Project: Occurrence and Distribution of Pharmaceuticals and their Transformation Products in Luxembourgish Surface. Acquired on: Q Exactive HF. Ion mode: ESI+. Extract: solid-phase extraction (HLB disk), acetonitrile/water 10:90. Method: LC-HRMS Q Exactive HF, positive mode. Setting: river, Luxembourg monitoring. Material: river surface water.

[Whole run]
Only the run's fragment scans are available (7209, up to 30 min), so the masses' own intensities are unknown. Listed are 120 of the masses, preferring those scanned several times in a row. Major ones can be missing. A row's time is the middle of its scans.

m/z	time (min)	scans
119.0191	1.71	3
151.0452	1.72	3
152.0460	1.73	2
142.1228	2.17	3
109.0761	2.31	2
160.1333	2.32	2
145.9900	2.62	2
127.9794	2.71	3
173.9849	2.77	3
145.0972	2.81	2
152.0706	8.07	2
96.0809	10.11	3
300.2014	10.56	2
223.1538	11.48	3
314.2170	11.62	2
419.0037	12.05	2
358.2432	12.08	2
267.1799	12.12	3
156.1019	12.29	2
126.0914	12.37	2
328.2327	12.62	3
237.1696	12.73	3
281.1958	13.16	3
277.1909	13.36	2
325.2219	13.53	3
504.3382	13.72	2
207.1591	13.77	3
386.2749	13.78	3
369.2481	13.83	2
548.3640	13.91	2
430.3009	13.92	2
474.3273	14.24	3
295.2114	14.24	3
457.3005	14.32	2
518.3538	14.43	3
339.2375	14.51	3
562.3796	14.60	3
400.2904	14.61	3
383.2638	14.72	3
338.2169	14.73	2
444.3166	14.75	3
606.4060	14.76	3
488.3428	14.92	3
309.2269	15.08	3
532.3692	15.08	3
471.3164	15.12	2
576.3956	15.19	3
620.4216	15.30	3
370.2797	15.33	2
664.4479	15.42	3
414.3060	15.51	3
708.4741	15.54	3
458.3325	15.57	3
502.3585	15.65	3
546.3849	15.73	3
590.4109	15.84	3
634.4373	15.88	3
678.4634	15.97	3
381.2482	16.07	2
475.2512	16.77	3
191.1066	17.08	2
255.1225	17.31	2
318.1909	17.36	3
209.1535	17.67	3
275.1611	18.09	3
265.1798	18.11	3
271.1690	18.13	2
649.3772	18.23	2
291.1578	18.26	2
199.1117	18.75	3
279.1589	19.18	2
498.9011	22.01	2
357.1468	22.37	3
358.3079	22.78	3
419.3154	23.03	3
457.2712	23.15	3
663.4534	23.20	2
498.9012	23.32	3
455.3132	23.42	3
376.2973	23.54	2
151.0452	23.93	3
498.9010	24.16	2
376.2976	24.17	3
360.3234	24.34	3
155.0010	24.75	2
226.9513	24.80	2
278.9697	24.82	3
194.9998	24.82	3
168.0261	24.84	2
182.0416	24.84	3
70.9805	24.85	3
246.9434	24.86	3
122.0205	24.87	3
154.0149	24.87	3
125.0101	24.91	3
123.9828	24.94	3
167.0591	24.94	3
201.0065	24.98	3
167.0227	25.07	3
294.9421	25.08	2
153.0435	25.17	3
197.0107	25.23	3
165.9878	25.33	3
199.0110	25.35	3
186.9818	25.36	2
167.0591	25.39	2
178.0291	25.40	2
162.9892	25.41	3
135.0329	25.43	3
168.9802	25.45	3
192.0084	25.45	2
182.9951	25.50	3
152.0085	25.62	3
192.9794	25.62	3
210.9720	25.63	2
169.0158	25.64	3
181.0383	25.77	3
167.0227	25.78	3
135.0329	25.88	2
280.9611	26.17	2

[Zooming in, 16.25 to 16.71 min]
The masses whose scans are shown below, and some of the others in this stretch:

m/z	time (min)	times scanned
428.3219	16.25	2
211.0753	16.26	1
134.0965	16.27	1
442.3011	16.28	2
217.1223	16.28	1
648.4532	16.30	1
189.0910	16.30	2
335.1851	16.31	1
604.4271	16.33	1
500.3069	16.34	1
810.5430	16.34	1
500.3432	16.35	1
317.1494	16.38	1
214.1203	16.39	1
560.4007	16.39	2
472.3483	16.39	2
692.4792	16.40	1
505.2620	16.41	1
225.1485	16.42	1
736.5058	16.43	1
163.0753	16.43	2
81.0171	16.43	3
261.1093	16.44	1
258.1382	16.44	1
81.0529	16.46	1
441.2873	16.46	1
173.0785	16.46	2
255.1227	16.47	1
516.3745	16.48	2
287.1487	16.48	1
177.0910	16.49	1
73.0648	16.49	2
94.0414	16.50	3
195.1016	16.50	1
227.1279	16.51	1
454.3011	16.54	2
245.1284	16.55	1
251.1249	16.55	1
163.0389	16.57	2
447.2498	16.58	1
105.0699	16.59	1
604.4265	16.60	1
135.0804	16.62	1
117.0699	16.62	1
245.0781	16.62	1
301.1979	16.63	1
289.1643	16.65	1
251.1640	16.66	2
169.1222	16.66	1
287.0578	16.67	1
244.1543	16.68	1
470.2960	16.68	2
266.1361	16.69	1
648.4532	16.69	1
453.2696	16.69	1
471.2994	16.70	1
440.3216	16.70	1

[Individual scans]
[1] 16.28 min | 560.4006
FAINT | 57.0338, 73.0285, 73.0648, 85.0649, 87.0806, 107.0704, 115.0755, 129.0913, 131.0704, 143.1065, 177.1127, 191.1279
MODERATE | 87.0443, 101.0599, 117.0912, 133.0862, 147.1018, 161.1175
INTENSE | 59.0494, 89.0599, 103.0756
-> C26H58NO11+; most likely C26H54O11 as [M+NH4]+. No structure assigned. Confidence 0.96. Class: Organooxygen compounds.
Peaks:
59.0494 C3H7O+
85.0649 C5H9O+
87.0443 C4H7O2+
89.0599 C4H9O2+
101.0599 C5H9O2+
103.0756 C5H11O2+
117.0912 C6H13O2+
133.0862 C6H13O3+
147.1018 C7H15O3+
161.1175 C8H17O3+

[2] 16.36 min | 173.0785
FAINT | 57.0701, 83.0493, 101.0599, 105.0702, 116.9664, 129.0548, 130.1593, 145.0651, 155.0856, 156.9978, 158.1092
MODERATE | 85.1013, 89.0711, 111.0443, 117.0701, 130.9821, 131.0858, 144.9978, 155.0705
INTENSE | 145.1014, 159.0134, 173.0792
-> Ion formula probably C6H14NaO4+. This ion alone may not settle the call.

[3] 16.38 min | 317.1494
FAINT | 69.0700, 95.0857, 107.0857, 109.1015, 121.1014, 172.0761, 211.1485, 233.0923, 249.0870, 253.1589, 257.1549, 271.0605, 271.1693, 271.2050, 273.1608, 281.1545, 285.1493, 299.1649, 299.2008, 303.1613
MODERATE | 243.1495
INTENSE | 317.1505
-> Ion formula probably C17H21N2O4+. Confidence 0.60.
Peaks:
69.0700 C5H9+
95.0857 C7H11+
107.0857 C8H11+
109.1015 C8H13+
121.1014 C9H13+
172.0761 C11H10NO+
211.1485 C16H19+
233.0923 C12H13N2O3+ (C5H8O lost)
243.1495 C15H19N2O+ (C2H2O3 lost)
249.0870 C12H13N2O4+ (C5H8 lost)
273.1608 C16H21N2O2+ (CO2 lost)
317.1505 C17H21N2O4+ (precursor)

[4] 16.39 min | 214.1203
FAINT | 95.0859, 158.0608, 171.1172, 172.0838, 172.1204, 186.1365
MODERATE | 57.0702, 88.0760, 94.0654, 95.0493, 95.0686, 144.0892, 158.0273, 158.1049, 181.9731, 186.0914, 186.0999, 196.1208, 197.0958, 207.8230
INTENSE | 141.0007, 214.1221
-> Composition C12H17NNaO+; not identified further. This ion alone may not settle the call.

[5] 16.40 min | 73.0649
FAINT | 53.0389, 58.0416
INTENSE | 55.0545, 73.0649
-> C4H9O+; most likely C4H8O as [M+H]+. No structure assigned. Confidence 0.95. Class: Organooxygen compounds.
Ranked candidates for C4H8O [M+H]+:
0.47 Butanone, CCC(C)=O
0.11 2-methylpropanal, CC(C)C=O
0.42 something else
Peaks:
55.0545 C4H7+ (H2O lost)
73.0649 C4H9O+ (precursor)

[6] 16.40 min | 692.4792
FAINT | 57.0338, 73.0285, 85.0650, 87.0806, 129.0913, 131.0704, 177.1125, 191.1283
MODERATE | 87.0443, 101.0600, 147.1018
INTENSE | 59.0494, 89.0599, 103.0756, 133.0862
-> Ion formula probably C32H70NO14+. Confidence 0.67. Class: Organooxygen compounds.
Ranked candidates for C32H66O14 [M+NH4]+:
0.10 CC(CO)OCC(C)OCC(C)OCC(C)OCC(C)OCC(C)OCCOCCOCCOCCOCCOCCOCCO (in silico)
0.90 something else
Peaks:
59.0494 C3H7O+
87.0443 C4H7O2+
89.0599 C4H9O2+
101.0600 C5H9O2+
103.0756 C5H11O2+
133.0862 C6H13O3+
147.1018 C7H15O3+

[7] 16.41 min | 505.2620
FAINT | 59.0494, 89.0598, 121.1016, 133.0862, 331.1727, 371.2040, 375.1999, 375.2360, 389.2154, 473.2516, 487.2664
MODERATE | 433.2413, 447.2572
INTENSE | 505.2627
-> C22H42NaO11+; most likely C22H42O11 as [M+Na]+. No structure assigned. Confidence 0.98. Class: Carboxylic acids and derivatives.
Ranked candidates for C22H42O11 [M+Na]+:
0.42 C=CCOCCOCCOCCOCCOCCOCCOCCOCCOCCC(=O)O
0.17 CCCCCC(=O)OCCOCCOCCOCCOCCOCCOCCOCC(=O)O
0.08 O=C(O)CCOCCOCCOCCOCCOCCOCCOCCOC1CCCCO1
0.33 something else
Peaks:
89.0598 C4H9O2+
133.0862 C6H13O3+
433.2413 C19H38NaO9+ (C3H4O2 lost)
447.2572 C20H40NaO9+ (C2H2O2 lost)
505.2627 C22H42NaO11+ (precursor)

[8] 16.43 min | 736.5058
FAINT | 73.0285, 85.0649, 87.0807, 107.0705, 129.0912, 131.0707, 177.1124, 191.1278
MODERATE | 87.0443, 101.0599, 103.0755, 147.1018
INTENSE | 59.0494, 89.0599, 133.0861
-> Small ions: 147.1018 C7H15O3+, 133.0861 C6H13O3+, 103.0755 C5H11O2+, 101.0599 C5H9O2+, 89.0599 C4H9O2+, 87.0443 C4H7O2+, 59.0494 C3H7O+. Formula: undetermined. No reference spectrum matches.

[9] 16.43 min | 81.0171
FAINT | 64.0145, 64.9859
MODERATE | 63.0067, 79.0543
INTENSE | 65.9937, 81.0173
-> Neutral losses: H2O to 63.0067. Formula: undetermined. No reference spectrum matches.

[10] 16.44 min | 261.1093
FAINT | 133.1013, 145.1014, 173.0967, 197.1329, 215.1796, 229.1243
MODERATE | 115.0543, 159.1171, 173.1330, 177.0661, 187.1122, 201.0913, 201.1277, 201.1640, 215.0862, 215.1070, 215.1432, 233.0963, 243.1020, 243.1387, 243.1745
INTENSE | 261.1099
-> Ion formula probably C13H18NaO4+. A better scan would help confirm this.

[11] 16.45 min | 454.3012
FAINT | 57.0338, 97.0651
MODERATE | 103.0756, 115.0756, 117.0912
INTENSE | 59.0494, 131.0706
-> Ion formula probably C21H44NO9+. Confidence 0.64.
Peaks:
59.0494 C3H7O+
103.0756 C5H11O2+
115.0756 C6H11O2+
117.0912 C6H13O2+
131.0706 C6H11O3+

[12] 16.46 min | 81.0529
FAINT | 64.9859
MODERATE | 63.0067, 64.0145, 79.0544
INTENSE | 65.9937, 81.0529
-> Ion formula probably C5H6N+. The selected precursor is its M+1 isotope peak.

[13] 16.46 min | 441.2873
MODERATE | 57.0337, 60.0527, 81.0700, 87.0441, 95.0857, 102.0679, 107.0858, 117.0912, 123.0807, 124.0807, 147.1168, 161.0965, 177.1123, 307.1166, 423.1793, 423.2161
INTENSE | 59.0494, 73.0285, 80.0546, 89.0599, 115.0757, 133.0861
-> Small ions: 147.1168 C11H15+, 133.0861 C6H13O3+, 123.0807 C8H11O+, 117.0912 C6H13O2+, 115.0757 C6H11O2+, 107.0858 C8H11+, 95.0857 C7H11+, 89.0599 C4H9O2+, 87.0441 C4H7O2+, 81.0700 C6H9+, 73.0285 C3H5O2+, 59.0494 C3H7O+, 57.0337 C3H5O+. Formula: undetermined. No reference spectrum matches.

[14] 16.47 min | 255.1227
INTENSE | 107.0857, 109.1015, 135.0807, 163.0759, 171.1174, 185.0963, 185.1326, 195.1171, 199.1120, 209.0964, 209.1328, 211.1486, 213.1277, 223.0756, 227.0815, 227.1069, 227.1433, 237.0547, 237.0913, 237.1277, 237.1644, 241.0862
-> Ion formula probably C13H19O5+. A better scan would help confirm this.

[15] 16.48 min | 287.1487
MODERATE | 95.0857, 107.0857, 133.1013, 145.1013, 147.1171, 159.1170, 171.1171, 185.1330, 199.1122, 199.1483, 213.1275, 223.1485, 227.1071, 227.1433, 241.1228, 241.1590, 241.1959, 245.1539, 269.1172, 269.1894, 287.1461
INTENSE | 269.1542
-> Ion formula probably C14H23O6+. The call may need more than this one scan.

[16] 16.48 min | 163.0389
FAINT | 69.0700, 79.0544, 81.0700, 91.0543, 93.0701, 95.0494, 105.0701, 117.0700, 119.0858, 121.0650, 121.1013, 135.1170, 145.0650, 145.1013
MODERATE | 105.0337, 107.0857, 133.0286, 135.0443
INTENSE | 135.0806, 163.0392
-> Composition C9H7O3+; not identified further.

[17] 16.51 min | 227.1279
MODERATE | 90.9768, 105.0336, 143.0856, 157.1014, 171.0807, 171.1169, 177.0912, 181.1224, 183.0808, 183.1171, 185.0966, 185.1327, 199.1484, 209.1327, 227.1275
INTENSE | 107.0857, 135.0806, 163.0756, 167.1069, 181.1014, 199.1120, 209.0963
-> C12H19O4+; most likely C12H18O4 as [M+H]+. No structure assigned.

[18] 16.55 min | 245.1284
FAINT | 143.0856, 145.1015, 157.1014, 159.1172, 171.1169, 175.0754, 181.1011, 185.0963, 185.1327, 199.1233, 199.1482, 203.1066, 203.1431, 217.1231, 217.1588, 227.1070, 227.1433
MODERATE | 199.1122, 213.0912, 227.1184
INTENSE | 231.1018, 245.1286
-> Ion formula probably C14H17N2O2+. The call may need more than this one scan.

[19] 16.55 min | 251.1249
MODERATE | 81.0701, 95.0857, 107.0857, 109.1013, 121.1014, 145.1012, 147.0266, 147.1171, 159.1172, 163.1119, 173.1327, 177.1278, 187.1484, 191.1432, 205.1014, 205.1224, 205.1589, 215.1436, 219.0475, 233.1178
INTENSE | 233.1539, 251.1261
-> Ion formula probably C12H20NaO4+. This ion alone may not settle the call.

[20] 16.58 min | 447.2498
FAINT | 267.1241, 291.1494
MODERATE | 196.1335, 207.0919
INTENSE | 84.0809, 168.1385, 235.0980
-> Likely CCCCC(=O)NC1(C(=O)NCc2ccc(-c3ccccc3-c3nn[nH]n3)cc2)CCCC1 (C25H30N6O2, [M+H]+). Confidence 0.76. Class: Benzene and substituted derivatives.
Ranked candidates for C25H30N6O2 [M+H]+:
0.76 CCCCC(=O)NC1(C(=O)NCc2ccc(-c3ccccc3-c3nn[nH]n3)cc2)CCCC1
0.24 something else
Peaks:
84.0809 C5H10N+
168.1385 C10H18NO+ (*C1(NC(=O)CCCC)CCCC1)
196.1335 C11H18NO2+ (*C(=O)C1(NC(=O)CCCC)CCCC1)
207.0919 C14H11N2+
235.0980 C14H11N4+ (*Cc1ccc(-c2ccccc2-c2nn[nH]n2)cc1)

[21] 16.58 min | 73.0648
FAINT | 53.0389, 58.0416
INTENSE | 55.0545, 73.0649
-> C4H9O+; most likely C4H8O as [M+H]+. No structure assigned. Confidence 0.95. Class: Organooxygen compounds.
Ranked candidates for C4H8O [M+H]+:
0.47 Butanone, CCC(C)=O
0.11 2-methylpropanal, CC(C)C=O
0.42 something else
Peaks:
55.0545 C4H7+ (H2O lost)
73.0649 C4H9O+ (precursor)

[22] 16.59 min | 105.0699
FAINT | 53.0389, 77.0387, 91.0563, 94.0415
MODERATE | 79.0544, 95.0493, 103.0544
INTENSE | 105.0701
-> Composition C8H9+; not identified further.

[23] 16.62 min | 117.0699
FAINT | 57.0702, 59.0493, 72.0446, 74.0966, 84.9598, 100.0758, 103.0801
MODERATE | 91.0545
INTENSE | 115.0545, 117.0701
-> Composition C9H9+; not identified further.

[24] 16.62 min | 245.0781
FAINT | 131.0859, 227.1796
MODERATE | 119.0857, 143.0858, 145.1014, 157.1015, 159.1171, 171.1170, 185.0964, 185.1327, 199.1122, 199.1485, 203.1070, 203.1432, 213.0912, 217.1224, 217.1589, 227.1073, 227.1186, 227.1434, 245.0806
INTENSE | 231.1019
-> Composition C12H14NaO4+; not identified further. This ion alone may not settle the call.

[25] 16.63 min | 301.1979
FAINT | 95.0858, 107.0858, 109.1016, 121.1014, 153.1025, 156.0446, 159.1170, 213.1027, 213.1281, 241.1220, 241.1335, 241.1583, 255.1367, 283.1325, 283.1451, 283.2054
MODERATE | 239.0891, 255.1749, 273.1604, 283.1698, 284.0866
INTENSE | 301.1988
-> Small ions: 159.1170 C12H15+, 121.1014 C9H13+, 109.1016 C8H13+, 107.0858 C8H11+, 95.0858 C7H11+. Formula: undetermined. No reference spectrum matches.

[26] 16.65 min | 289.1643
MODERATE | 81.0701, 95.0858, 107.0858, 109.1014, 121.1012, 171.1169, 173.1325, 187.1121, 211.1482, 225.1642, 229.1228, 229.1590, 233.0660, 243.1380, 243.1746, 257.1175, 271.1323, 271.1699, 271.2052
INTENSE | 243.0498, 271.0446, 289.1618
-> Ion formula probably C14H25O6+. This ion alone may not settle the call. Much of the strong signal is not assigned to this ion.

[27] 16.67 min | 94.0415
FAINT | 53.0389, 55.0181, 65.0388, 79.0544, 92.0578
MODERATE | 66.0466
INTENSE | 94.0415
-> Neutral losses: CO to 66.0466. Small ions: 65.0388 C5H5+, 53.0389 C4H5+. Formula: undetermined. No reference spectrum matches.

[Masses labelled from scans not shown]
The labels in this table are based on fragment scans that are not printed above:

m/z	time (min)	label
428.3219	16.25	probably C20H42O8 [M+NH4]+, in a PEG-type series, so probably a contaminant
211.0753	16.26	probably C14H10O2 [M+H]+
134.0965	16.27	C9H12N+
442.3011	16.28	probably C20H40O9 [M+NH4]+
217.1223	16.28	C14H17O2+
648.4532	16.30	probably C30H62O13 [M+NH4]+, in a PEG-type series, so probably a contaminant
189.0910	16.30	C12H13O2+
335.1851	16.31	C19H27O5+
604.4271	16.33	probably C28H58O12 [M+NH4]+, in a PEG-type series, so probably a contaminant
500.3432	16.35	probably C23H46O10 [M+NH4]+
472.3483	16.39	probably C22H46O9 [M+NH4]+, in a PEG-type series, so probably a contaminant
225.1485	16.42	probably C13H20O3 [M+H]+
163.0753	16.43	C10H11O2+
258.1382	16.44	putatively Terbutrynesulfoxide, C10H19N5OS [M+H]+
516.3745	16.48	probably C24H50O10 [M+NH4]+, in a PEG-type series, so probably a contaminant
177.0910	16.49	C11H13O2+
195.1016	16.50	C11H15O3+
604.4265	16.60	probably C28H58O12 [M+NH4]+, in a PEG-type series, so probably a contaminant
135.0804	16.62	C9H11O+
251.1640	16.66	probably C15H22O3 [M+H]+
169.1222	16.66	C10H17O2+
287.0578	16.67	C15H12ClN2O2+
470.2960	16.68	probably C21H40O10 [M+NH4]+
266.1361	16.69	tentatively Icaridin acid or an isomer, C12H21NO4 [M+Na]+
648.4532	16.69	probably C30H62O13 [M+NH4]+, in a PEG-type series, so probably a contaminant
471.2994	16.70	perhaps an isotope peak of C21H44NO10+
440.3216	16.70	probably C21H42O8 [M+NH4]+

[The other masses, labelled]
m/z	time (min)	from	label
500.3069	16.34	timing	probably [M+NH4]+ of the molecule that gives 505.2620 (C22H42O11)
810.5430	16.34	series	probably an ethoxylated polymer, one of a series with steps of C2H4O
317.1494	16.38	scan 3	tentatively C17H21N2O4+
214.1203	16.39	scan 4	probably C12H17NNaO+
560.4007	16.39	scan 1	probably C26H54O11 [M+NH4]+, in a PEG-type series, so probably a contaminant
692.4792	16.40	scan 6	tentatively C32H70NO14+, in a PEG-type series, so probably a contaminant
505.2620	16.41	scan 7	probably C22H42O11 [M+Na]+
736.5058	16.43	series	probably an ethoxylated polymer, one of a series with steps of C2H4O
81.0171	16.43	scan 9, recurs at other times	unknown (perhaps background, or a peak's tail)
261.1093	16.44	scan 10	tentatively C13H18NaO4+
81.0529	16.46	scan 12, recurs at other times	perhaps an isotope peak of C5H6N+ (perhaps background, or a peak's tail)
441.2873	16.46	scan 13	unknown
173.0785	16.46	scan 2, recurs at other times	tentatively C6H14NaO4+ (perhaps background, or a peak's tail)
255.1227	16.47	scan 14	tentatively C13H19O5+
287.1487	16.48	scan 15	tentatively C14H23O6+
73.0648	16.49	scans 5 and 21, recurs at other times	probably C4H8O [M+H]+ (perhaps background, or a peak's tail)
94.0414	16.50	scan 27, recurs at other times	unknown (perhaps background, or a peak's tail)
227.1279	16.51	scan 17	probably C12H18O4 [M+H]+
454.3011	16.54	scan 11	tentatively C21H44NO9+
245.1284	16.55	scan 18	tentatively C14H17N2O2+
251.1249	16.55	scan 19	tentatively C12H20NaO4+
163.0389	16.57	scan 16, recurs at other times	probably C9H7O3+ (perhaps background, or a peak's tail)
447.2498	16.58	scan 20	likely CCCCC(=O)NC1(C(=O)NCc2ccc(-c3ccccc3-c3nn[nH]n3)cc2)CCCC1, C25H30N6O2 [M+H]+
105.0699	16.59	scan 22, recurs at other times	probably C8H9+ (perhaps background, or a peak's tail)
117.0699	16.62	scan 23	probably C9H9+
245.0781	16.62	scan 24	probably C12H14NaO4+
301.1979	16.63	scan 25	unknown
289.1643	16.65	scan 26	tentatively C14H25O6+ (the spectrum may be mixed)
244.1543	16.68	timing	probably [M+H]+ of the molecule that gives 266.1361 (tentatively Icaridin acid or an isomer)
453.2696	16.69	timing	probably [M+H]+ of the molecule that gives 470.2960 (C21H40O10)

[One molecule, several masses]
- At 16.41 min, 2 masses probably come from one molecule, C22H42O11: 505.2620 [M+Na]+ and 500.3069 [M+NH4]+.
- At 16.68 min, 2 masses probably come from one molecule, C21H40O10: 470.2960 [M+NH4]+ and 453.2696 [M+H]+.
- At 16.69 min, 2 masses probably come from one molecule, tentatively Icaridin acid or an isomer (C12H21NO4): 266.1361 [M+Na]+ and 244.1543 [M+H]+.